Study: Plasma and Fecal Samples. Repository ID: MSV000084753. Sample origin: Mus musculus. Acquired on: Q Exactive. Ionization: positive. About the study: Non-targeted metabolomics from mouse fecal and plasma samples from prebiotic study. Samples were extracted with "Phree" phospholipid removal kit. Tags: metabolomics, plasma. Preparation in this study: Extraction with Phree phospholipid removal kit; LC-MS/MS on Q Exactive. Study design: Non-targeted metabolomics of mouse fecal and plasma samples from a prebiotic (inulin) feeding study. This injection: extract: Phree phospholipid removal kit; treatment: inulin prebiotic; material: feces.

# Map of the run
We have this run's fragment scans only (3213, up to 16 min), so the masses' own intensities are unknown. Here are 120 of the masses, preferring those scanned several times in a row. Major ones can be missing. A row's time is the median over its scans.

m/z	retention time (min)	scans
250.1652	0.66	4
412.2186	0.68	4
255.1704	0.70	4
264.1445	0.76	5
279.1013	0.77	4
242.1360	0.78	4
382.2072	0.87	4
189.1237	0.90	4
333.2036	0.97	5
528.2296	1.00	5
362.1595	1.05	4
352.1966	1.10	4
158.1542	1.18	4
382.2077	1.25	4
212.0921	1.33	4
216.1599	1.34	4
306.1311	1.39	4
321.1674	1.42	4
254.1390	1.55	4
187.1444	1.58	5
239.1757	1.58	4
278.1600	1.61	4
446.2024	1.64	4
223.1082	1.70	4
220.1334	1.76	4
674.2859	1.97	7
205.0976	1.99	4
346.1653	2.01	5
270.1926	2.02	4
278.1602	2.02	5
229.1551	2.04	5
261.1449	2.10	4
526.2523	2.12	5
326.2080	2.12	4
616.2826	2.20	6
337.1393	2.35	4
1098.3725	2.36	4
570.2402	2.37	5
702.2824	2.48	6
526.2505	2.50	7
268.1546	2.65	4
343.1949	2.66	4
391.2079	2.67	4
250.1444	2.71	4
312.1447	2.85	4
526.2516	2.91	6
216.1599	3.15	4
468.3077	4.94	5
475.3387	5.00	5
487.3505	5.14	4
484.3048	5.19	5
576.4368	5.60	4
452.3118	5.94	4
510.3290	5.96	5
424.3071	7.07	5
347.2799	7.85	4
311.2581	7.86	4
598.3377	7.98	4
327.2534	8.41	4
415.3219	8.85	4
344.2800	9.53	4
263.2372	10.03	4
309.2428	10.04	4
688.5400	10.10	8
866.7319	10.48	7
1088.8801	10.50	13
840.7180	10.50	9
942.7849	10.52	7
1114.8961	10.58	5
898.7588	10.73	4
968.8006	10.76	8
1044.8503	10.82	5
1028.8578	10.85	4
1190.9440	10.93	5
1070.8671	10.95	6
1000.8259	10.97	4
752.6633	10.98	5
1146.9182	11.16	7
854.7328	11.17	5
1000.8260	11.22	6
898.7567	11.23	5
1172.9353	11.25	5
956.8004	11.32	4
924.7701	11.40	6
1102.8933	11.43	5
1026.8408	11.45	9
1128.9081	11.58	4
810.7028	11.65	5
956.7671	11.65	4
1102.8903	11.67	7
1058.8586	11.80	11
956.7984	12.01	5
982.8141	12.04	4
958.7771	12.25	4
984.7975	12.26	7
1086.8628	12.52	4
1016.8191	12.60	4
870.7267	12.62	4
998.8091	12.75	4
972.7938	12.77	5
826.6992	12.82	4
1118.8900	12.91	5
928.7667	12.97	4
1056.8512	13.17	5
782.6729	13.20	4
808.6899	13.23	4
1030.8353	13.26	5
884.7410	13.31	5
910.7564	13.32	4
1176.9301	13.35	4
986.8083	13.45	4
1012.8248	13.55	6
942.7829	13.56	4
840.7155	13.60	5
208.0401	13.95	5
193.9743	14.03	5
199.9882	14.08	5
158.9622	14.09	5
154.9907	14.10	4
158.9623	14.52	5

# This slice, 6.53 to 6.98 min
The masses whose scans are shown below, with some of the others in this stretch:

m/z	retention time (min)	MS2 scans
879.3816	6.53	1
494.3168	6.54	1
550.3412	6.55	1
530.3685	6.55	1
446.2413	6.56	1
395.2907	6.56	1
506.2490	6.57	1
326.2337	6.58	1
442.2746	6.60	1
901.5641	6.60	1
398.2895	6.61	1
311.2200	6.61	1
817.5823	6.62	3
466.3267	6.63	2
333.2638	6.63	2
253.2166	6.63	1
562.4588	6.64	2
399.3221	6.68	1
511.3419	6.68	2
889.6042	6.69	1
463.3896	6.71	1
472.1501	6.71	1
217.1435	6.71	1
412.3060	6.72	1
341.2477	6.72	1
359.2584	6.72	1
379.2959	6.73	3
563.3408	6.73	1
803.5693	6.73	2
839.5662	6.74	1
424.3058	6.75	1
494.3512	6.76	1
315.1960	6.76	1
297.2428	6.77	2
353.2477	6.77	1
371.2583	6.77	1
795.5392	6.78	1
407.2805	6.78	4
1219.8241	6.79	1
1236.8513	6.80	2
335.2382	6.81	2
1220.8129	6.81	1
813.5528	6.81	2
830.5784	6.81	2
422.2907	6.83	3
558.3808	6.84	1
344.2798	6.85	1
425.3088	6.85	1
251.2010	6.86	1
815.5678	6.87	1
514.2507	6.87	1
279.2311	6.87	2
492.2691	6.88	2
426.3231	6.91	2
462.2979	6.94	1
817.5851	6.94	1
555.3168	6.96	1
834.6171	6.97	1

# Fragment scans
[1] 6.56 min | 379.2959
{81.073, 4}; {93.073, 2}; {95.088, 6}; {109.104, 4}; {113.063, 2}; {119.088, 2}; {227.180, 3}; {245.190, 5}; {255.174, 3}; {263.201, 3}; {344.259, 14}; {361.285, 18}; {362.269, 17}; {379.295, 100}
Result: The ion is C22H39N2O3+. A better scan would help confirm this. Confidence 0.93.
Annotated peaks: m/z 379.295 precursor | m/z 362.269 C22H36NO3+ loss of NH3 | m/z 361.285 C22H37N2O2+ loss of H2O | m/z 344.259 C22H34NO2+ loss of H2O + NH3 | m/z 263.201 C17H27O2+ | m/z 245.190 C17H25O+

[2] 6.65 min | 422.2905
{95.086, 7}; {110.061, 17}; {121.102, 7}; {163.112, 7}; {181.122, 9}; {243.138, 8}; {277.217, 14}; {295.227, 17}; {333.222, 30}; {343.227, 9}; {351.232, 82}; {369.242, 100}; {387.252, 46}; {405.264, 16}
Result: [M+NH4]+ of C24H36O5; a weak lead is 3a-7,12-diketo-cholanic-acid, CC(CCC(=O)O)C1CCC2C3C(=O)CC4CC(O)CCC4(C)C3CC(=O)C12C or something close to it. Confidence 0.67. Likely class: Steroids and steroid derivatives.
Annotated peaks: m/z 405.264 C24H37O5+ loss of NH3 | m/z 387.252 C24H35O4+ loss of H2O + NH3 | m/z 369.242 C24H33O3+ loss of 2 H2O + NH3 | m/z 351.232 C24H31O2+ | m/z 343.227 C22H31O3+ | m/z 333.222 C24H29O+ | m/z 295.227 C18H31O3+ | m/z 277.217 C18H29O2+ | m/z 181.122 C11H17O2+ | m/z 163.112 C11H15O+ | m/z 121.102 C9H13+ | m/z 95.086 C7H11+
Chance of each structure for C24H36O5 [M+NH4]+: 0.44 3a-7,12-diketo-cholanic-acid, CC(CCC(=O)O)C1CCC2C3C(=O)CC4CC(O)CCC4(C)C3CC(=O)C12C | 0.56 none of these

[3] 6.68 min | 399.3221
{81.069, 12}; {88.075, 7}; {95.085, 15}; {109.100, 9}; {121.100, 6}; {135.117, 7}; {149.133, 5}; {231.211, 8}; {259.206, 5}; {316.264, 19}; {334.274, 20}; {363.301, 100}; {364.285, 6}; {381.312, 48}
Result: Ion C22H43N2O4+, likely [M+H]+ of C22H42N2O4; structure open. Confidence 0.78.
Annotated peaks: m/z 381.312 C22H41N2O3+ loss of H2O | m/z 364.285 C22H38NO3+ loss of H2O + NH3 | m/z 363.301 C22H39N2O2+ loss of 2 H2O | m/z 334.274 C21H36NO2+ | m/z 316.264 C21H34NO+ | m/z 149.133 C11H17+ | m/z 135.117 C10H15+ | m/z 88.075 C4H10NO+ | m/z 81.069 C6H9+

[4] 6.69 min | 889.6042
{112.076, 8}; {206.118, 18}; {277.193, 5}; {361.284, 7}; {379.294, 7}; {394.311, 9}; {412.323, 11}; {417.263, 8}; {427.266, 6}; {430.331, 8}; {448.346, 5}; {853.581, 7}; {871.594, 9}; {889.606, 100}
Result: Precursor loses H2O to 871.594, 2 H2O to 853.581. Low-mass fragments fit 112.076 C6H10NO+.

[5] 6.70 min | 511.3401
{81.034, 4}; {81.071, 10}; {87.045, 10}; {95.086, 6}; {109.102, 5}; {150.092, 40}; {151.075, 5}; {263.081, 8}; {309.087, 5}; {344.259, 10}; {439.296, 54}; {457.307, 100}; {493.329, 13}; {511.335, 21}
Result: Ion C27H47N2O7+, likely [M+H]+ of C27H46N2O7; structure open. Confidence 0.77.
Annotated peaks: m/z 511.335 precursor | m/z 493.329 C27H45N2O6+ loss of H2O | m/z 457.307 C27H41N2O4+ loss of 3 H2O | m/z 439.296 C27H39N2O3+ | m/z 344.259 C22H34NO2+ | m/z 151.075 C9H11O2+ | m/z 150.092 C9H12NO+ | m/z 109.102 C8H13+ | m/z 95.086 C7H11+ | m/z 87.045 C4H7O2+ | m/z 81.071 C6H9+ | m/z 81.034 C5H5O+

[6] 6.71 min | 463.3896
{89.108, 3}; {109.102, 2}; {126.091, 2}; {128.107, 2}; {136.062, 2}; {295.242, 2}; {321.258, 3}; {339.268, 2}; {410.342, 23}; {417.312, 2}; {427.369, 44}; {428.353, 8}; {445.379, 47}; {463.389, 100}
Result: Ion C28H51N2O3+, likely [M+H]+ of C28H50N2O3; structure open. Confidence 0.93. Likely class: Steroids and steroid derivatives.
Annotated peaks: m/z 463.389 precursor | m/z 445.379 C28H49N2O2+ loss of H2O | m/z 428.353 C28H46NO2+ loss of H2O + NH3 | m/z 427.369 C28H47N2O+ loss of 2 H2O | m/z 410.342 C28H44NO+ loss of 2 H2O + NH3 | m/z 128.107 C7H14NO+ | m/z 126.091 C7H12NO+ | m/z 89.108 C4H13N2+

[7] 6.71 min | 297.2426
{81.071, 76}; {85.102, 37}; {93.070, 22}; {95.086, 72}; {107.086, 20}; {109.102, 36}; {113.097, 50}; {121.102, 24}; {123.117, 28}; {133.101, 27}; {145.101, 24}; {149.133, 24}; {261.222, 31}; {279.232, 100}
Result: The ion is C18H33O3+. Confidence 1.00.
Annotated peaks: m/z 279.232 C18H31O2+ loss of H2O | m/z 261.222 C18H29O+ loss of 2 H2O | m/z 149.133 C11H17+ | m/z 145.101 C11H13+ | m/z 133.101 C10H13+ | m/z 123.117 C9H15+ | m/z 121.102 C9H13+ | m/z 113.097 C7H13O+ | m/z 109.102 C8H13+ | m/z 107.086 C8H11+ | m/z 95.086 C7H11+ | m/z 93.070 C7H9+ | m/z 85.102 C6H13+ | m/z 81.071 C6H9+

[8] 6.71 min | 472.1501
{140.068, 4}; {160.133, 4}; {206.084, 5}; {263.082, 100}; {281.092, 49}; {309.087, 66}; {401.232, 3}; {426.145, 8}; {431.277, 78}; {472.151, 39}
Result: Ion C26H22N3O6+, likely [M+H]+ of C26H21N3O6; structure open. Confidence 0.97.
Annotated peaks: m/z 472.151 precursor | m/z 426.145 C25H20N3O4+ loss of CH2O2 | m/z 309.087 C17H13N2O4+ | m/z 281.092 C16H13N2O3+ | m/z 263.082 C16H11N2O2+
Chance of each structure for C26H21N3O6 [M+H]+: 0.19 O=C(NC(Cc1ccc(O)cc1)C(=O)O)c1cc2c([nH]c3ccccc32)c(-c2ccc(CO)o2)n1 (in silico) | 0.81 none of these

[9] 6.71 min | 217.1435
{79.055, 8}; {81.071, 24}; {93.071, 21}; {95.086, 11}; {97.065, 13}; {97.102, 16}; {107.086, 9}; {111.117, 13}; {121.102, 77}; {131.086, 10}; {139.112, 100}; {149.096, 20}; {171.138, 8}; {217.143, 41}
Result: Putatively 10-Methoxy-10-oxodecanoic acid (C11H20O4, [M+H]+): COC(=O)CCCCCCCCC(=O)O. Belongs to Organic acids and derivatives / Hydroxy acids and derivatives.
Annotated peaks: m/z 217.143 precursor | m/z 171.138 C10H19O2+ loss of CH2O2 | m/z 149.096 C10H13O+ | m/z 139.112 C9H15O+ loss of C2H6O3 | m/z 131.086 C10H11+ | m/z 121.102 C9H13+ | m/z 111.117 C8H15+ | m/z 107.086 C8H11+ | m/z 97.102 C7H13+ | m/z 97.065 C6H9O+ | m/z 95.086 C7H11+ | m/z 93.071 C7H9+ | m/z 81.071 C6H9+ | m/z 79.055 C6H7+

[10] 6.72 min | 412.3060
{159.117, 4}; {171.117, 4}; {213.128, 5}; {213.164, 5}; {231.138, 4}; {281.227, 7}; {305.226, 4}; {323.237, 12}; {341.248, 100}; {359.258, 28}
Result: Tentatively Norcholic acid, CC(CC(=O)O)C1CCC2C3C(O)CC4CC(O)CCC4(C)C3CC(O)C12C (C23H38O5, [M+NH4]+). Confidence 0.53.
Annotated peaks: m/z 359.258 C23H35O3+ loss of 2 H2O + NH3 | m/z 341.248 C23H33O2+ | m/z 323.237 C23H31O+ | m/z 281.227 C21H29+ | m/z 213.164 C16H21+ | m/z 213.128 C15H17O+ | m/z 159.117 C12H15+
Chance of each structure for C23H38O5 [M+NH4]+: 0.53 Norcholic acid, CC(CC(=O)O)C1CCC2C3C(O)CC4CC(O)CCC4(C)C3CC(O)C12C | 0.08 CC(CCC(=O)O)C1CCC2C1C(O)CC1C2C(O)CC2CC(O)CCC21C | 0.05 CC(CCC(=O)O)C1CCC2C3C(O)CC4CC(O)CCC4C3CC(O)C12C | 0.04 Noravicholic acid, CC(CC(=O)O)C1C(O)CC2C3C(O)CC4CC(O)CCC4(C)C3CCC21C | 0.04 CC(CCC(=O)O)C1C(O)CC2C1CCC1C2C(O)CC2CC(O)CCC21C | 0.26 none of these

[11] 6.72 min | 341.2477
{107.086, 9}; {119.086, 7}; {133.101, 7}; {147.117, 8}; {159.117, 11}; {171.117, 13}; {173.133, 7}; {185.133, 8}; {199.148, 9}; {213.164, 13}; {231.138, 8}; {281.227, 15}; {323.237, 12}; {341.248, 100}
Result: The ion is C23H33O2+. Confidence 1.00. Likely class: Steroids and steroid derivatives. May be an in-source fragment.
Annotated peaks: m/z 341.248 precursor | m/z 323.237 C23H31O+ loss of H2O | m/z 281.227 C21H29+ loss of C2H4O2 | m/z 231.138 C15H19O2+ | m/z 213.164 C16H21+ | m/z 199.148 C15H19+ | m/z 185.133 C14H17+ | m/z 173.133 C13H17+ | m/z 171.117 C13H15+ | m/z 159.117 C12H15+ | m/z 147.117 C11H15+ | m/z 133.101 C10H13+ | m/z 119.086 C9H11+ | m/z 107.086 C8H11+

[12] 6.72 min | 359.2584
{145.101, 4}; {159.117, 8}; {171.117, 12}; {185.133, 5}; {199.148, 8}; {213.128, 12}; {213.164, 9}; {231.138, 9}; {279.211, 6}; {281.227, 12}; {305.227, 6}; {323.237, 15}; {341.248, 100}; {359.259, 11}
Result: Appears at about the same time as scan 10, and the two masses fit one molecule, C23H38O5, as [M+NH4]+ there and [M+H-2H2O]+ here. That would make the ion C23H35O3+.
Annotated peaks: m/z 359.259 precursor | m/z 341.248 C23H33O2+ loss of H2O | m/z 323.237 C23H31O+ loss of 2 H2O | m/z 305.227 C23H29+ loss of 3 H2O | m/z 281.227 C21H29+ loss of C2H6O3 | m/z 279.211 C21H27+ | m/z 231.138 C15H19O2+ | m/z 213.164 C16H21+ | m/z 213.128 C15H17O+ | m/z 199.148 C15H19+ | m/z 185.133 C14H17+ | m/z 171.117 C13H15+ | m/z 159.117 C12H15+ | m/z 145.101 C11H13+

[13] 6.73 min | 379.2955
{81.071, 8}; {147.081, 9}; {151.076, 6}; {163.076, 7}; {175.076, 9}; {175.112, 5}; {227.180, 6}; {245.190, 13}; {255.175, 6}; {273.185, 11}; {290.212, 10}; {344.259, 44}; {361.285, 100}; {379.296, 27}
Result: The ion is C22H39N2O3+. Confidence 0.99.
Annotated peaks: m/z 379.296 precursor | m/z 361.285 C22H37N2O2+ loss of H2O | m/z 344.259 C22H34NO2+ loss of H2O + NH3 | m/z 290.212 C18H28NO2+ loss of C4H11NO | m/z 245.190 C17H25O+ | m/z 175.112 C12H15O+ | m/z 175.076 C11H11O2+ | m/z 163.076 C10H11O2+ | m/z 151.076 C9H11O2+ | m/z 147.081 C10H11O+ | m/z 81.071 C6H9+

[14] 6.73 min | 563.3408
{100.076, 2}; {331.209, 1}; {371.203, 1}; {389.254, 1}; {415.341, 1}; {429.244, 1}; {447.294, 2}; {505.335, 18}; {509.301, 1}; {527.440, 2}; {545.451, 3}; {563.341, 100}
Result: Ion C26H52NaO11+, likely [M+Na]+ of C26H52O11; structure open. Confidence 0.76.
Annotated peaks: m/z 563.341 precursor | m/z 505.335 C24H50NaO9+ loss of C2H2O2 | m/z 371.203 C17H32NaO7+
Chance of each structure for C26H52O11 [M+Na]+: 0.09 CC(O)COC(C)COC(C)COC(C)COC(C)COC(C)COC(C)COC(C)COCC(=O)O (in silico) | 0.06 CC(CO)OCC(C)OCC(C)OCC(C)OCC(C)OCC(C)OCC(C)OCC(C)OCC(=O)O (in silico) | 0.85 none of these

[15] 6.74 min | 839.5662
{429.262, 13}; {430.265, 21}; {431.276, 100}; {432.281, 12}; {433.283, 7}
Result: The ion is C48H80NaO10+. Confidence 1.00. Likely class: Steroids and steroid derivatives.
Annotated peaks: m/z 429.262 C24H38NaO5+

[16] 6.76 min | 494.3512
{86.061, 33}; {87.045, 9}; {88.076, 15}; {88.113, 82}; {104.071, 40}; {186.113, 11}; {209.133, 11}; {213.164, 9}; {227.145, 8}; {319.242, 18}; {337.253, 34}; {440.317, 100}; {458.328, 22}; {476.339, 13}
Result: Ion C28H48NO6+, likely [M+H]+ of C28H47NO6; structure open. Confidence 0.93. Likely class: Steroids and steroid derivatives.
Annotated peaks: m/z 476.339 C28H46NO5+ loss of H2O | m/z 458.328 C28H44NO4+ loss of 2 H2O | m/z 440.317 C28H42NO3+ loss of 3 H2O | m/z 227.145 C16H19O+ | m/z 213.164 C16H21+ | m/z 209.133 C16H17+ | m/z 186.113 C9H16NO3+ | m/z 104.071 C4H10NO2+ | m/z 88.113 C5H14N+ | m/z 88.076 C4H10NO+ | m/z 87.045 C4H7O2+ | m/z 86.061 C4H8NO+

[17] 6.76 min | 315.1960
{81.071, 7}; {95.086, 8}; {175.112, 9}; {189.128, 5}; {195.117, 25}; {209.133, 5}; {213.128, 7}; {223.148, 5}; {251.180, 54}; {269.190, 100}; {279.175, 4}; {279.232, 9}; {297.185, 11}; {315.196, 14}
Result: The ion is C20H27O3+. Confidence 1.00. Likely class: Prenol lipids.
Annotated peaks: m/z 315.196 precursor | m/z 297.185 C20H25O2+ loss of H2O | m/z 279.175 C20H23O+ loss of 2 H2O | m/z 269.190 C19H25O+ loss of CH2O2 | m/z 251.180 C19H23+ loss of CH2O2 + H2O | m/z 223.148 C17H19+ loss of C3H8O3 | m/z 213.128 C15H17O+ | m/z 209.133 C16H17+ | m/z 195.117 C15H15+ | m/z 189.128 C13H17O+ | m/z 175.112 C12H15O+ | m/z 95.086 C7H11+ | m/z 81.071 C6H9+

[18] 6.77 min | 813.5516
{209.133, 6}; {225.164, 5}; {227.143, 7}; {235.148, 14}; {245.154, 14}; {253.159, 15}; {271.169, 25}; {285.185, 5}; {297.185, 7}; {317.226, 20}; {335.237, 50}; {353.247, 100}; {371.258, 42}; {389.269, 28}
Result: The ion is C48H77O10+. Confidence 1.00. Likely class: Steroids and steroid derivatives.
Annotated peaks: m/z 389.269 C24H37O4+ | m/z 371.258 C24H35O3+ | m/z 353.247 C24H33O2+ | m/z 335.237 C24H31O+ | m/z 317.226 C24H29+ | m/z 297.185 C20H25O2+ | m/z 285.185 C19H25O2+ | m/z 271.169 C18H23O2+ | m/z 253.159 C18H21O+ | m/z 245.154 C16H21O2+ | m/z 235.148 C18H19+ | m/z 227.143 C16H19O+ | m/z 225.164 C17H21+ | m/z 209.133 C16H17+

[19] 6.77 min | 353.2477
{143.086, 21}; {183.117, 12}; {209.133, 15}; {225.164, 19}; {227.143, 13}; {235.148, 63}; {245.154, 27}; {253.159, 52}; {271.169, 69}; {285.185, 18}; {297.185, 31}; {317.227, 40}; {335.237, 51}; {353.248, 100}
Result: The ion is C24H33O2+. Confidence 0.99.
Annotated peaks: m/z 353.248 precursor | m/z 335.237 C24H31O+ loss of H2O | m/z 317.227 C24H29+ loss of 2 H2O | m/z 297.185 C20H25O2+ loss of C4H8 | m/z 285.185 C19H25O2+ loss of C5H8 | m/z 271.169 C18H23O2+ loss of C6H10 | m/z 253.159 C18H21O+ | m/z 245.154 C16H21O2+ | m/z 235.148 C18H19+ | m/z 227.143 C16H19O+ | m/z 225.164 C17H21+ | m/z 209.133 C16H17+ | m/z 183.117 C14H15+ | m/z 143.086 C11H11+

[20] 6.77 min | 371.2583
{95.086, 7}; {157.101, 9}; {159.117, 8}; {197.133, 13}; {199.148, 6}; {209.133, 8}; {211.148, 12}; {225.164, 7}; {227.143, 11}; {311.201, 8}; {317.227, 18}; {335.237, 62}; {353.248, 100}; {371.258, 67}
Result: The ion is C24H35O3+. Confidence 1.00. Likely class: Steroids and steroid derivatives.
Annotated peaks: m/z 371.258 precursor | m/z 353.248 C24H33O2+ loss of H2O | m/z 335.237 C24H31O+ loss of 2 H2O | m/z 317.227 C24H29+ loss of 3 H2O | m/z 311.201 C21H27O2+ loss of C3H8O | m/z 227.143 C16H19O+ | m/z 225.164 C17H21+ | m/z 211.148 C16H19+ | m/z 209.133 C16H17+ | m/z 199.148 C15H19+ | m/z 197.133 C15H17+ | m/z 159.117 C12H15+ | m/z 157.101 C12H13+ | m/z 95.086 C7H11+

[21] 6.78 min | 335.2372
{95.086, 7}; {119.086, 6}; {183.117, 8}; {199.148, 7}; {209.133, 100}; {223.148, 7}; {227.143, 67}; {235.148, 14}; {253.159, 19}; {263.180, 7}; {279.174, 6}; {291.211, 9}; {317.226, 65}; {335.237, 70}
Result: Ion formula probably C24H31O+. Confidence 0.85.
Annotated peaks: m/z 335.237 precursor | m/z 317.226 C24H29+ loss of H2O | m/z 291.211 C22H27+ loss of C2H4O | m/z 279.174 C20H23O+ loss of C4H8 | m/z 263.180 C20H23+ loss of C4H8O | m/z 253.159 C18H21O+ loss of C6H10 | m/z 235.148 C18H19+ | m/z 227.143 C16H19O+ | m/z 223.148 C17H19+ | m/z 209.133 C16H17+ | m/z 199.148 C15H19+ | m/z 183.117 C14H15+ | m/z 119.086 C9H11+ | m/z 95.086 C7H11+

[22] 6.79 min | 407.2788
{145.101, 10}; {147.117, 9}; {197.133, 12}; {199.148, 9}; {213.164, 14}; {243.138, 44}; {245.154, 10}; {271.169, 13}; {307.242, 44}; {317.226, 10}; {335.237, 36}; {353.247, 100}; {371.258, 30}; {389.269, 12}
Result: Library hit: 3-alpha-7-beta-12-keto; C24H38O5; [M+H]+; CC(CCC(=O)O)C1CCC2C3C(O)CC4CC(O)CCC4(C)C3CC(=O)C12C.
Annotated peaks: m/z 389.269 C24H37O4+ loss of H2O | m/z 371.258 C24H35O3+ loss of 2 H2O | m/z 353.247 C24H33O2+ loss of 3 H2O | m/z 335.237 C24H31O+ | m/z 317.226 C24H29+ | m/z 307.242 C23H31+ | m/z 245.154 C16H21O2+ | m/z 213.164 C16H21+ | m/z 199.148 C15H19+ | m/z 197.133 C15H17+ | m/z 147.117 C11H15+ | m/z 145.101 C11H13+

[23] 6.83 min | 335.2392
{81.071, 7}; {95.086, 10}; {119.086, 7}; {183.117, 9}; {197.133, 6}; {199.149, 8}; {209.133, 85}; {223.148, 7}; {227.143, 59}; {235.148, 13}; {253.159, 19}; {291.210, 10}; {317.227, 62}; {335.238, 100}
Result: Ion formula probably C24H31O+. Confidence 0.85.
Annotated peaks: m/z 335.238 precursor | m/z 317.227 C24H29+ loss of H2O | m/z 291.210 C22H27+ loss of C2H4O | m/z 253.159 C18H21O+ loss of C6H10 | m/z 235.148 C18H19+ | m/z 227.143 C16H19O+ | m/z 223.148 C17H19+ | m/z 209.133 C16H17+ | m/z 199.149 C15H19+ | m/z 197.133 C15H17+ | m/z 183.117 C14H15+ | m/z 119.086 C9H11+ | m/z 95.086 C7H11+ | m/z 81.071 C6H9+

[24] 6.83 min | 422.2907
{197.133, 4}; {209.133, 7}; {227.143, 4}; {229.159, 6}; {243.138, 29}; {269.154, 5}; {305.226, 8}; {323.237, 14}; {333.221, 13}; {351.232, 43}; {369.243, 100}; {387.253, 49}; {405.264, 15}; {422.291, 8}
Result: [M+NH4]+ of C24H36O5; a weak lead is 3a-7,12-diketo-cholanic-acid, CC(CCC(=O)O)C1CCC2C3C(=O)CC4CC(O)CCC4(C)C3CC(=O)C12C or something close to it. Confidence 0.70. Likely class: Steroids and steroid derivatives.
Annotated peaks: m/z 422.291 precursor | m/z 405.264 C24H37O5+ loss of NH3 | m/z 387.253 C24H35O4+ loss of H2O + NH3 | m/z 369.243 C24H33O3+ loss of 2 H2O + NH3 | m/z 351.232 C24H31O2+ | m/z 333.221 C24H29O+ | m/z 323.237 C23H31O+ | m/z 305.226 C23H29+ | m/z 229.159 C16H21O+ | m/z 227.143 C16H19O+ | m/z 209.133 C16H17+ | m/z 197.133 C15H17+
Chance of each structure for C24H36O5 [M+NH4]+: 0.46 3a-7,12-diketo-cholanic-acid, CC(CCC(=O)O)C1CCC2C3C(=O)CC4CC(O)CCC4(C)C3CC(=O)C12C | 0.54 none of these

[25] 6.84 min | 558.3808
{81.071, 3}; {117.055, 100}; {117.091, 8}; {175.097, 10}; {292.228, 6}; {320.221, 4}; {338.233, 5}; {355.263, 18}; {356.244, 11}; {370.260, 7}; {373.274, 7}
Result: Formula candidates: C33H52NO6+ 0.58. If C33H52NO6+: fragment formulas: 373.274 C24H37O3+, 370.260 C20H36NO5+, 356.244 C19H34NO5+, 355.263 C24H35O2+, 338.233 C19H32NO4+, 292.228 C18H30NO2+, 175.097 C8H15O4+, 117.091 C6H13O2+, 117.055 C5H9O3+.

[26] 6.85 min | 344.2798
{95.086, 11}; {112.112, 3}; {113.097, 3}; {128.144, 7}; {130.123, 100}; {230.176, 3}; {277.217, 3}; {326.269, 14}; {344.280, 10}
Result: The ion is C19H38NO4+. Confidence 0.95.
Annotated peaks: m/z 344.280 precursor | m/z 326.269 C19H36NO3+ loss of H2O | m/z 130.123 C7H16NO+ | m/z 128.144 C8H18N+ | m/z 95.086 C7H11+

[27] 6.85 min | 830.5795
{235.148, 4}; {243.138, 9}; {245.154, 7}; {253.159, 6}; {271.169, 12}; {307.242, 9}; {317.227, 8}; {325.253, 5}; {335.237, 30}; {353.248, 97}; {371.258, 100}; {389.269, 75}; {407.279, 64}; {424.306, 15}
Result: Appears at about the same time as scan 22, and together they fit one molecule, C24H38O5, as [M+H]+ there and [2M+NH4]+ here. Going by this scan only: [2M+NH4]+ of C24H38O5; probably 3-Dehydrocholic acid, CC(CCC(=O)O)C1CCC2C3C(O)CC4CC(=O)CCC4(C)C3CC(O)C12C or a near isomer. Confidence 0.76. Likely class: Steroids and steroid derivatives. This ion alone may not settle the call.
Annotated peaks: m/z 424.306 C24H42NO5+ | m/z 407.279 C24H39O5+ | m/z 389.269 C24H37O4+ | m/z 371.258 C24H35O3+ | m/z 353.248 C24H33O2+ | m/z 335.237 C24H31O+ | m/z 325.253 C23H33O+ | m/z 317.227 C24H29+ | m/z 307.242 C23H31+ | m/z 271.169 C18H23O2+ | m/z 253.159 C18H21O+ | m/z 245.154 C16H21O2+ | m/z 243.138 C16H19O2+

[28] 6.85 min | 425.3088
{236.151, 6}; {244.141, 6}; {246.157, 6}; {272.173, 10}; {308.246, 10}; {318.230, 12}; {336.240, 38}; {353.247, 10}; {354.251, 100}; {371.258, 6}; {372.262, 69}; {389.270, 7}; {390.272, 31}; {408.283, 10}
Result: The ion is C24H42NO5+. The selected precursor is its M+1 isotope peak.

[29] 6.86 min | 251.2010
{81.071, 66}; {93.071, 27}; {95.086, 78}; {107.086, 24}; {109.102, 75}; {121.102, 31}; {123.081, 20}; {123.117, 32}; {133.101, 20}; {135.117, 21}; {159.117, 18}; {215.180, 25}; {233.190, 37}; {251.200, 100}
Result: The ion is C16H27O2+. Confidence 1.00.
Annotated peaks: m/z 251.200 precursor | m/z 233.190 C16H25O+ loss of H2O | m/z 215.180 C16H23+ loss of 2 H2O | m/z 135.117 C10H15+ | m/z 133.101 C10H13+ | m/z 123.117 C9H15+ | m/z 123.081 C8H11O+ | m/z 121.102 C9H13+ | m/z 109.102 C8H13+ | m/z 107.086 C8H11+ | m/z 95.086 C7H11+ | m/z 93.071 C7H9+ | m/z 81.071 C6H9+

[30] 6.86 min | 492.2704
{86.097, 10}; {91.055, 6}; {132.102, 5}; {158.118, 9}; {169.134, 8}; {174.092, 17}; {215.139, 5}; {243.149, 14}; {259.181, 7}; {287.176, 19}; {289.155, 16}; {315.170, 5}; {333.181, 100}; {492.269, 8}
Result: Ion formula probably C25H38N3O7+. Confidence 0.52.
Annotated peaks: m/z 492.269 precursor | m/z 333.181 C18H25N2O4+ | m/z 315.170 C18H23N2O3+ | m/z 289.155 C16H21N2O3+ | m/z 287.176 C17H23N2O2+ | m/z 259.181 C16H23N2O+ | m/z 243.149 C15H19N2O+ | m/z 215.139 C10H19N2O3+ | m/z 174.092 C11H12NO+ | m/z 169.134 C9H17N2O+ | m/z 158.118 C8H16NO2+ | m/z 132.102 C6H14NO2+ | m/z 91.055 C7H7+ | m/z 86.097 C5H12N+

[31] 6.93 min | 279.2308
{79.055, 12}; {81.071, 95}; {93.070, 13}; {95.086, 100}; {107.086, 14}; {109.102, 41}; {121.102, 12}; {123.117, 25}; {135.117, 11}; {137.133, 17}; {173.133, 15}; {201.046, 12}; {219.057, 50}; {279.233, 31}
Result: The ion is C18H31O2+. Confidence 1.00.
Annotated peaks: m/z 279.233 precursor | m/z 137.133 C10H17+ | m/z 135.117 C10H15+ | m/z 123.117 C9H15+ | m/z 121.102 C9H13+ | m/z 109.102 C8H13+ | m/z 107.086 C8H11+ | m/z 95.086 C7H11+ | m/z 93.070 C7H9+ | m/z 81.071 C6H9+ | m/z 79.055 C6H7+

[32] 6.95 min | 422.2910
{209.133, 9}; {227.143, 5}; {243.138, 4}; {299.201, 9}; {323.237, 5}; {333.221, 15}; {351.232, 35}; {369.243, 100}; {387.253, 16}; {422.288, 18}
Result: [M+NH4]+ of C24H36O5; a weak lead is 3a-7,12-diketo-cholanic-acid, CC(CCC(=O)O)C1CCC2C3C(=O)CC4CC(O)CCC4(C)C3CC(=O)C12C or something close to it. Confidence 0.68. Likely class: Steroids and steroid derivatives.
Annotated peaks: m/z 422.288 precursor | m/z 387.253 C24H35O4+ loss of H2O + NH3 | m/z 369.243 C24H33O3+ loss of 2 H2O + NH3 | m/z 351.232 C24H31O2+ | m/z 333.221 C24H29O+ | m/z 323.237 C23H31O+ | m/z 227.143 C16H19O+ | m/z 209.133 C16H17+
Chance of each structure for C24H36O5 [M+NH4]+: 0.45 3a-7,12-diketo-cholanic-acid, CC(CCC(=O)O)C1CCC2C3C(=O)CC4CC(O)CCC4(C)C3CC(=O)C12C | 0.55 none of these

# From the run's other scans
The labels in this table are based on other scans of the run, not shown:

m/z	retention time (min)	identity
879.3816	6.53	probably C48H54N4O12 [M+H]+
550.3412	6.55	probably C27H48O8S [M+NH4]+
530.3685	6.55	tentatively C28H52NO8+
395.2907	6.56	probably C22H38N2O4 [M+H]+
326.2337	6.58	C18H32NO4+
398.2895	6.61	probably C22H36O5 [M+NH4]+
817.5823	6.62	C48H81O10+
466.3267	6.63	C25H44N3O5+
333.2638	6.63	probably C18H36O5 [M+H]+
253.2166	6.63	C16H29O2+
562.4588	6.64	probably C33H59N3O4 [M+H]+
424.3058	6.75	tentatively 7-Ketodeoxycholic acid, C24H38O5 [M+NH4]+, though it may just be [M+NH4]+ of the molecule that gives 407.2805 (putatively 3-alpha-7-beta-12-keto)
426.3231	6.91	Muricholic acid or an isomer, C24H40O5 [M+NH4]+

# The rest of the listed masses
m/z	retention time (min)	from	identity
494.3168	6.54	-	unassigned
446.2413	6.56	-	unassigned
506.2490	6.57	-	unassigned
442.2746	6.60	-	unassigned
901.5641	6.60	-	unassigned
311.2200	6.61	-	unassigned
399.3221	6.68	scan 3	probably C22H42N2O4 [M+H]+
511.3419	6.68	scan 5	probably C27H46N2O7 [M+H]+
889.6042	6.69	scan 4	unassigned
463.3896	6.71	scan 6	probably C28H50N2O3 [M+H]+
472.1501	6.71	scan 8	probably C26H21N3O6 [M+H]+
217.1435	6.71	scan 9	putatively 10-Methoxy-10-oxodecanoic acid, C11H20O4 [M+H]+, usually a lab contaminant
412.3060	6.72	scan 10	tentatively Norcholic acid, C23H38O5 [M+NH4]+
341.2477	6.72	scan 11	C23H33O2+
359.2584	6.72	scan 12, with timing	probably [M+H-2H2O]+ of the molecule that gives 412.3060 (tentatively Norcholic acid)
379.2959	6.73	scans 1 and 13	probably C22H39N2O3+
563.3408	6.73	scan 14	probably C26H52O11 [M+Na]+
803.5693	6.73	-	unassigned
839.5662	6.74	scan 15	C48H80NaO10+
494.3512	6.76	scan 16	probably C28H47NO6 [M+H]+
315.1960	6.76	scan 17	C20H27O3+
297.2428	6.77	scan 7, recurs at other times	C18H33O3+ (perhaps background, or a peak's tail)
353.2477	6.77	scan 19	C24H33O2+
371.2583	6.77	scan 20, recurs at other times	C24H35O3+ (perhaps background, or a peak's tail)
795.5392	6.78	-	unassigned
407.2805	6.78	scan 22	putatively 3-alpha-7-beta-12-keto, C24H38O5 [M+H]+
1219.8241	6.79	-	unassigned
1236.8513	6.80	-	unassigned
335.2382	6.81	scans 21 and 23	tentatively C24H31O+
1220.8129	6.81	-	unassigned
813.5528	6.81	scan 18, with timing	probably [2M+H]+ of the molecule that gives 407.2805 (putatively 3-alpha-7-beta-12-keto)
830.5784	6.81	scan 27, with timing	likely 3-Dehydrocholic acid or an isomer, C24H38O5 [2M+NH4]+, though it may just be [2M+NH4]+ of the molecule that gives 407.2805 (putatively 3-alpha-7-beta-12-keto)
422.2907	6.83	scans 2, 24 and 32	tentatively 3a-7,12-diketo-cholanic-acid or an isomer, C24H36O5 [M+NH4]+
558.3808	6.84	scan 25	unassigned
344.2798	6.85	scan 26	C19H38NO4+
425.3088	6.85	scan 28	perhaps an isotope peak of C24H42NO5+
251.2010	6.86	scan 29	C16H27O2+
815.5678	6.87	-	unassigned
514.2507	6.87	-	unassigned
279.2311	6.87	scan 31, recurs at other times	C18H31O2+ (perhaps background, or a peak's tail)
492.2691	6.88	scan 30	tentatively C25H38N3O7+
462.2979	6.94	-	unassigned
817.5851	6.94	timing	probably [2M+H]+ of the molecule that gives 426.3231 (Muricholic acid or an isomer)
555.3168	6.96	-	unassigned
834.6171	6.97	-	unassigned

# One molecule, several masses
- At 6.72 min, 2 masses probably come from one molecule, tentatively Norcholic acid (C23H38O5): 412.3060 [M+NH4]+ and 359.2584 [M+H-2H2O]+.
- At 6.78 min, 2 masses probably come from one molecule, putatively 3-alpha-7-beta-12-keto (C24H38O5): 407.2805 [M+H]+ and 813.5528 [2M+H]+.
- At 6.91 min, 2 masses probably come from one molecule, Muricholic acid or an isomer (C24H40O5): 426.3231 [M+NH4]+ and 817.5851 [2M+H]+.